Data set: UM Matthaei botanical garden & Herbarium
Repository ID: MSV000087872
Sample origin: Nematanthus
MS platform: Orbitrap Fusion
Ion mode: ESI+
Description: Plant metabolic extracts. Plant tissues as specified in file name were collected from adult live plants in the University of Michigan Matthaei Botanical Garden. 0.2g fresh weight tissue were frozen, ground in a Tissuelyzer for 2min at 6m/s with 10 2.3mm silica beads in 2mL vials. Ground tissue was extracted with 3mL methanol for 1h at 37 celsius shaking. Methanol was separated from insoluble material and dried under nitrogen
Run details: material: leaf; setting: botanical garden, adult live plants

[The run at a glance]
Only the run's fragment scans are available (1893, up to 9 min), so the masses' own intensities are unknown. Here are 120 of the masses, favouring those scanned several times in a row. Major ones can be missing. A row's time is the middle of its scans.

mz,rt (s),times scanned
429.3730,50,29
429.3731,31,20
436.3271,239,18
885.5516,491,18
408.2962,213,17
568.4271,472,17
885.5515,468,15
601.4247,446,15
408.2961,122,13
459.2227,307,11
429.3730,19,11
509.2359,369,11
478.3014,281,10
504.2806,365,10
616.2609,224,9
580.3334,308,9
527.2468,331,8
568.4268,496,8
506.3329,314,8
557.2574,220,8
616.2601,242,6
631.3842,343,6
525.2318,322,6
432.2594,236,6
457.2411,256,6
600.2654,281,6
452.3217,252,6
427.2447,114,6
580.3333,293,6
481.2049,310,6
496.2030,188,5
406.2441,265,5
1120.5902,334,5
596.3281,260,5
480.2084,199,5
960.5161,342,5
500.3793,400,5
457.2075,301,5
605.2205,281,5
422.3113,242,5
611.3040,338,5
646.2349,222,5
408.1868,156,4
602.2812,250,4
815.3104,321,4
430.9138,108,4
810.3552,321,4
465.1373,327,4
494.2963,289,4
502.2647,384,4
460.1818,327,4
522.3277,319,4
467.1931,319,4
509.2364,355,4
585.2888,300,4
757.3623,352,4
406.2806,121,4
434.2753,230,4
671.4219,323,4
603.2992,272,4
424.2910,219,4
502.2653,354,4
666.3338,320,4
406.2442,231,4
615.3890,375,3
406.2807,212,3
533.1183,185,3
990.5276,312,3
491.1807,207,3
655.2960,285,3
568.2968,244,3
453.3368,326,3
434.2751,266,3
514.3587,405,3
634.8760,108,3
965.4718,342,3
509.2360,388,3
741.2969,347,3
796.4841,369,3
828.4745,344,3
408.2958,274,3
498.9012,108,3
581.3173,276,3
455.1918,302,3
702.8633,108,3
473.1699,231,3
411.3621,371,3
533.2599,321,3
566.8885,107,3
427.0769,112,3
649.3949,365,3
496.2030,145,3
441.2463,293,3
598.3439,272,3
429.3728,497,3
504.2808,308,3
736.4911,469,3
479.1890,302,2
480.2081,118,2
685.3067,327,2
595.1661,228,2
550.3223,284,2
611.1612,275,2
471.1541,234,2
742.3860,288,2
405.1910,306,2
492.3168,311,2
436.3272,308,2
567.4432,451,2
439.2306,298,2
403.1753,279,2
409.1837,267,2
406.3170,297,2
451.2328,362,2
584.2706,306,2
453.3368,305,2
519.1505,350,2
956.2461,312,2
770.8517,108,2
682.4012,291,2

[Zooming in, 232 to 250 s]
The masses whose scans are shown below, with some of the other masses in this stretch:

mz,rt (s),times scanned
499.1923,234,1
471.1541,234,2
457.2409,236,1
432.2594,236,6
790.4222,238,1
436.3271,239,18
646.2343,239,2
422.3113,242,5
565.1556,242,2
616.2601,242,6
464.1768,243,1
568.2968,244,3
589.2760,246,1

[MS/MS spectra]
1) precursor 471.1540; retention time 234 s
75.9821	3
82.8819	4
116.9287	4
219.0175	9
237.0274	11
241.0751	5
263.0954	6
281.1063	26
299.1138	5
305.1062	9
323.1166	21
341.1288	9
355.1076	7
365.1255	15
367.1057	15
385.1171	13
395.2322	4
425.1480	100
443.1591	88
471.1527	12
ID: Losses from the precursor: CO to 443.1591, CH2O2 to 425.1480. No confident formula. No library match.

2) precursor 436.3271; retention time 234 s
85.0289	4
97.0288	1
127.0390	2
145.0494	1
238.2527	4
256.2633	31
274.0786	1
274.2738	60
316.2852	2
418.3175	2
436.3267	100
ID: The ion is C22H46NO7+. Class: Fatty Acyls.
Annotated peaks:
- 85.0289: C4H5O2+
- 238.2527: C16H32N+ (C6H14O7 lost)
- 256.2633: C16H34NO+ (C6H12O6 lost)
- 274.2738: C16H36NO2+ (C6H10O5 lost)
- 436.3267: C22H46NO7+ (precursor)

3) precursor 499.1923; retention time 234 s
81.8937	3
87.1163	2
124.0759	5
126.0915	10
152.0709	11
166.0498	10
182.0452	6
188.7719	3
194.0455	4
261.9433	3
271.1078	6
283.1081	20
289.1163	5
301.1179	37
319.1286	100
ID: C22H31N2O11+; most likely C22H30N2O11 as [M+H]+. No structure assigned.
Annotated peaks:
- 124.0759: C7H10NO+
- 126.0915: C7H12NO+
- 152.0709: C8H10NO2+
- 166.0498: C8H8NO3+
- 182.0452: C8H8NO4+
- 194.0455: C9H8NO4+
- 271.1078: C15H15N2O3+
- 301.1179: C16H17N2O4+ (C6H14O7 lost)
- 319.1286: C16H19N2O5+ (C6H12O6 lost)

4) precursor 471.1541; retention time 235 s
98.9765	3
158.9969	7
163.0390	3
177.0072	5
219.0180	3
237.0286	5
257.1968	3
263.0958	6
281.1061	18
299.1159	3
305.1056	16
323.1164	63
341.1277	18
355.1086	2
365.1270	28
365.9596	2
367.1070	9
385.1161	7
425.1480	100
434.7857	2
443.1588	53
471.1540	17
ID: Losses from the precursor: CO to 443.1588, CH2O2 to 425.1480. Tentative formulas, best first: C18H33O10P2+ 0.30; C23H29NaO7P+ 0.15; C19H27N4O8S+ 0.11. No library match.

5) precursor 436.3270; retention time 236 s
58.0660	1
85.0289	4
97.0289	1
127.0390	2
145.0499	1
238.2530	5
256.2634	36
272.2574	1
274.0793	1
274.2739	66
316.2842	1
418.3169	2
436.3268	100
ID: Tentatively the lipid HexSPB 16:0;O2 (C22H45NO7, [M+H]+).
Annotated peaks:
- 85.0289: C4H5O2+
- 238.2530: C16H32N+ (C6H14O7 lost)
- 256.2634: C16H34NO+ (C6H12O6 lost)
- 274.2739: C16H36NO2+ (C6H10O5 lost)
- 436.3268: C22H46NO7+ (precursor)

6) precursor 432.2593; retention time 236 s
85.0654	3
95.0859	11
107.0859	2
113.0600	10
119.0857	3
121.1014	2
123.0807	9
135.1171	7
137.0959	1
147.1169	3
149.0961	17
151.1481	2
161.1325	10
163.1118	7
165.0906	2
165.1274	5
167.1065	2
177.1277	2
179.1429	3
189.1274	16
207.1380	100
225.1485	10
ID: C21H38NO8+; most likely C21H34O8 as [M+NH4]+. No structure assigned.
Annotated peaks:
- 95.0859: C7H11+
- 113.0600: C6H9O2+
- 123.0807: C8H11O+
- 135.1171: C10H15+
- 149.0961: C10H13O+
- 161.1325: C12H17+
- 163.1118: C11H15O+
- 165.1274: C11H17O+
- 189.1274: C13H17O+
- 207.1380: C13H19O2+
- 225.1485: C13H21O3+

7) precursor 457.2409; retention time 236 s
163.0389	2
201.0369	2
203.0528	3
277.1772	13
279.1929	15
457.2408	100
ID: C21H38NaO9+; most likely C21H38O9 as [M+Na]+. No structure assigned.
Annotated peaks:
- 163.0389: C9H7O3+
- 201.0369: C6H10NaO6+
- 203.0528: C6H12NaO6+
- 277.1772: C15H26NaO3+ (C6H12O6 lost)
- 279.1929: C15H28NaO3+ (C6H10O6 lost)
- 457.2408: C21H38NaO9+ (precursor)

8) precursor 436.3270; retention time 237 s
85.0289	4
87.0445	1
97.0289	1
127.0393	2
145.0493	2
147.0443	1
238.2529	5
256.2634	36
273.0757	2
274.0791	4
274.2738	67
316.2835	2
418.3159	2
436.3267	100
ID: Tentatively the lipid HexSPB 16:0;O2 (C22H45NO7, [M+H]+).
Annotated peaks:
- 85.0289: C4H5O2+
- 238.2529: C16H32N+ (C6H14O7 lost)
- 256.2634: C16H34NO+ (C6H12O6 lost)
- 274.2738: C16H36NO2+ (C6H10O5 lost)
- 436.3267: C22H46NO7+ (precursor)

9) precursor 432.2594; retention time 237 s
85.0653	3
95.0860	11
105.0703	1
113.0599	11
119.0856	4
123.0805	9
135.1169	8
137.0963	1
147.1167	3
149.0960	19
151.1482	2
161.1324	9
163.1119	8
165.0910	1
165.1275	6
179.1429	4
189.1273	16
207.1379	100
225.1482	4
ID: C21H38NO8+; most likely C21H34O8 as [M+NH4]+. No structure assigned.
Annotated peaks:
- 95.0860: C7H11+
- 113.0599: C6H9O2+
- 123.0805: C8H11O+
- 135.1169: C10H15+
- 149.0960: C10H13O+
- 161.1324: C12H17+
- 163.1119: C11H15O+
- 165.1275: C11H17O+
- 189.1273: C13H17O+
- 207.1379: C13H19O2+
- 225.1482: C13H21O3+

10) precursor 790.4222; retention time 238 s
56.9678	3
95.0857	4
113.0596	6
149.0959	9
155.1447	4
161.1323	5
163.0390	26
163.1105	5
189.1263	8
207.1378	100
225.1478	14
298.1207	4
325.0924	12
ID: Ion formula probably C38H64NO16+.
Annotated peaks:
- 95.0857: C7H11+
- 113.0596: C6H9O2+
- 149.0959: C10H13O+
- 161.1323: C12H17+
- 163.0390: C9H7O3+
- 207.1378: C13H19O2+
- 225.1478: C13H21O3+
- 325.0924: C15H17O8+

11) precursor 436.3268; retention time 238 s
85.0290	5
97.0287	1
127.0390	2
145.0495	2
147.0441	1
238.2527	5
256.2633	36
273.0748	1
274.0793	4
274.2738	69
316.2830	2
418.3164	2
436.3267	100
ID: Tentatively the lipid HexSPB 16:0;O2 (C22H45NO7, [M+H]+).
Annotated peaks:
- 85.0290: C4H5O2+
- 238.2527: C16H32N+ (C6H14O7 lost)
- 256.2633: C16H34NO+ (C6H12O6 lost)
- 274.2738: C16H36NO2+ (C6H10O5 lost)
- 436.3267: C22H46NO7+ (precursor)

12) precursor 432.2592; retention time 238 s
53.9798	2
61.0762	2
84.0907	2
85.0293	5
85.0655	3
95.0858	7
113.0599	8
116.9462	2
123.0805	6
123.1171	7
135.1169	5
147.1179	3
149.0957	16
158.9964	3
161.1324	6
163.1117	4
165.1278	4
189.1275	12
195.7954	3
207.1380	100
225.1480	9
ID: C21H38NO8+; most likely C21H34O8 as [M+NH4]+. No structure assigned.
Annotated peaks:
- 85.0293: C4H5O2+
- 95.0858: C7H11+
- 113.0599: C6H9O2+
- 123.0805: C8H11O+
- 123.1171: C9H15+
- 135.1169: C10H15+
- 149.0957: C10H13O+
- 161.1324: C12H17+
- 165.1278: C11H17O+
- 189.1275: C13H17O+
- 207.1380: C13H19O2+
- 225.1480: C13H21O3+

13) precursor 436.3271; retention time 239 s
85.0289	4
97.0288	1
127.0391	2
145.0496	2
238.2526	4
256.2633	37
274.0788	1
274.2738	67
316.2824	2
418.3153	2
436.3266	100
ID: Tentatively the lipid HexSPB 16:0;O2 (C22H45NO7, [M+H]+).
Annotated peaks:
- 85.0289: C4H5O2+
- 238.2526: C16H32N+ (C6H14O7 lost)
- 256.2633: C16H34NO+ (C6H12O6 lost)
- 274.2738: C16H36NO2+ (C6H10O5 lost)
- 436.3266: C22H46NO7+ (precursor)

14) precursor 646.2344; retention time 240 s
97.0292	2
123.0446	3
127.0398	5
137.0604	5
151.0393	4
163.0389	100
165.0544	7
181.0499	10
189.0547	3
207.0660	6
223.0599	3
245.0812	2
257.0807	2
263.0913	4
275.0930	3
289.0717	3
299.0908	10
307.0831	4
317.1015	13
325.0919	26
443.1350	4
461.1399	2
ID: C28H40NO16+; most likely C28H36O16 as [M+NH4]+. No structure assigned.
Annotated peaks:
- 127.0398: C6H7O3+
- 137.0604: C8H9O2+
- 163.0389: C9H7O3+
- 165.0544: C9H9O3+
- 181.0499: C9H9O4+
- 207.0660: C11H11O4+
- 299.0908: C17H15O5+
- 317.1015: C17H17O6+
- 325.0919: C15H17O8+

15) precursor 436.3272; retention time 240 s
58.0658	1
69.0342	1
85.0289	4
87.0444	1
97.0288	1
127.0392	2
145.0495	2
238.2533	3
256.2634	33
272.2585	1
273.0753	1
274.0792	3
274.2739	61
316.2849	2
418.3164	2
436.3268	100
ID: Tentatively the lipid HexSPB 16:0;O2 (C22H45NO7, [M+H]+).
Annotated peaks:
- 85.0289: C4H5O2+
- 238.2533: C16H32N+ (C6H14O7 lost)
- 256.2634: C16H34NO+ (C6H12O6 lost)
- 274.2739: C16H36NO2+ (C6H10O5 lost)
- 436.3268: C22H46NO7+ (precursor)

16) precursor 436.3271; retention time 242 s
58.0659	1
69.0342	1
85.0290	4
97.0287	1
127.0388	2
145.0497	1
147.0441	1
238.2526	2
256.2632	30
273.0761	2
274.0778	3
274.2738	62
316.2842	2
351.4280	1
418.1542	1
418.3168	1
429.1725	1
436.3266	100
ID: Tentatively the lipid HexSPB 16:0;O2 (C22H45NO7, [M+H]+).
Annotated peaks:
- 85.0290: C4H5O2+
- 256.2632: C16H34NO+ (C6H12O6 lost)
- 274.2738: C16H36NO2+ (C6H10O5 lost)
- 436.3266: C22H46NO7+ (precursor)

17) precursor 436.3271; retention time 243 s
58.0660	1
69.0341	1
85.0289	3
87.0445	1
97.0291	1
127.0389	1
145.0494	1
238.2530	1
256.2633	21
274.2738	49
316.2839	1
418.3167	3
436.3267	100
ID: Tentatively the lipid HexSPB 16:0;O2 (C22H45NO7, [M+H]+).
Annotated peaks:
- 85.0289: C4H5O2+
- 256.2633: C16H34NO+ (C6H12O6 lost)
- 274.2738: C16H36NO2+ (C6H10O5 lost)
- 418.3167: C22H44NO6+ (H2O lost)
- 436.3267: C22H46NO7+ (precursor)

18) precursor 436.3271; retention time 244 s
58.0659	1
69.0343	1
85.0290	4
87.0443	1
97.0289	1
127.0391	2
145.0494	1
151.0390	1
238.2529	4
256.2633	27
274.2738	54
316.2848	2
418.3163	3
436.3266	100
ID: The ion is C22H46NO7+. Class: Fatty Acyls.
Annotated peaks:
- 85.0290: C4H5O2+
- 238.2529: C16H32N+ (C6H14O7 lost)
- 256.2633: C16H34NO+ (C6H12O6 lost)
- 274.2738: C16H36NO2+ (C6H10O5 lost)
- 418.3163: C22H44NO6+ (H2O lost)
- 436.3266: C22H46NO7+ (precursor)

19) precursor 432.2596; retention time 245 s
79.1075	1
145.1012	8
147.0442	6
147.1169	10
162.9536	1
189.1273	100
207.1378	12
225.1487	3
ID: C21H38NO8+; most likely C21H34O8 as [M+NH4]+. No structure assigned. A better scan would help confirm this.
Annotated peaks:
- 145.1012: C11H13+
- 147.0442: C9H7O2+
- 147.1169: C11H15+
- 189.1273: C13H17O+
- 207.1378: C13H19O2+

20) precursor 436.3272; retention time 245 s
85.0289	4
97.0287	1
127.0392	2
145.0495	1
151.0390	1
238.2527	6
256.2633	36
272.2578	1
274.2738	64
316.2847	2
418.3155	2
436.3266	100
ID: Tentatively the lipid HexSPB 16:0;O2 (C22H45NO7, [M+H]+).
Annotated peaks:
- 85.0289: C4H5O2+
- 238.2527: C16H32N+ (C6H14O7 lost)
- 256.2633: C16H34NO+ (C6H12O6 lost)
- 274.2738: C16H36NO2+ (C6H10O5 lost)
- 436.3266: C22H46NO7+ (precursor)

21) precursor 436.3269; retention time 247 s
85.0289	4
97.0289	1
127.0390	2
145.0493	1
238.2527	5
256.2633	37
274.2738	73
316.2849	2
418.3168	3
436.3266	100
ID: Tentatively the lipid HexSPB 16:0;O2 (C22H45NO7, [M+H]+).
Annotated peaks:
- 85.0289: C4H5O2+
- 238.2527: C16H32N+ (C6H14O7 lost)
- 256.2633: C16H34NO+ (C6H12O6 lost)
- 274.2738: C16H36NO2+ (C6H10O5 lost)
- 436.3266: C22H46NO7+ (precursor)

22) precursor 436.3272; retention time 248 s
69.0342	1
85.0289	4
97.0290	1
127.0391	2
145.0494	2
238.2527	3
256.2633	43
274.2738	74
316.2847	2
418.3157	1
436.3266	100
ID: Tentatively the lipid HexSPB 16:0;O2 (C22H45NO7, [M+H]+).
Annotated peaks:
- 85.0289: C4H5O2+
- 238.2527: C16H32N+ (C6H14O7 lost)
- 256.2633: C16H34NO+ (C6H12O6 lost)
- 274.2738: C16H36NO2+ (C6H10O5 lost)
- 436.3266: C22H46NO7+ (precursor)

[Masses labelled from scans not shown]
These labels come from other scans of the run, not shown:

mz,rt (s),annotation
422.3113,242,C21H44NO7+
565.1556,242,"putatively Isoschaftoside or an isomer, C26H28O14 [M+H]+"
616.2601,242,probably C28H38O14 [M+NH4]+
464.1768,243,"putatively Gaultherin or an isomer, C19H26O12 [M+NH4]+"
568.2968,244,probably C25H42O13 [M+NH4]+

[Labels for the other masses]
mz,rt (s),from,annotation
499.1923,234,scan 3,probably C22H30N2O11 [M+H]+
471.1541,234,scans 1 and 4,not assigned
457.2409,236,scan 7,probably C21H38O9 [M+Na]+
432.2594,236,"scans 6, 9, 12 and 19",probably C21H34O8 [M+NH4]+
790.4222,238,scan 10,tentatively C38H64NO16+
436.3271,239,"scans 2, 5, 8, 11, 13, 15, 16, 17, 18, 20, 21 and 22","tentatively HexSPB 16:0;O2, C22H45NO7 [M+H]+"
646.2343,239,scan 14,probably C28H36O16 [M+NH4]+
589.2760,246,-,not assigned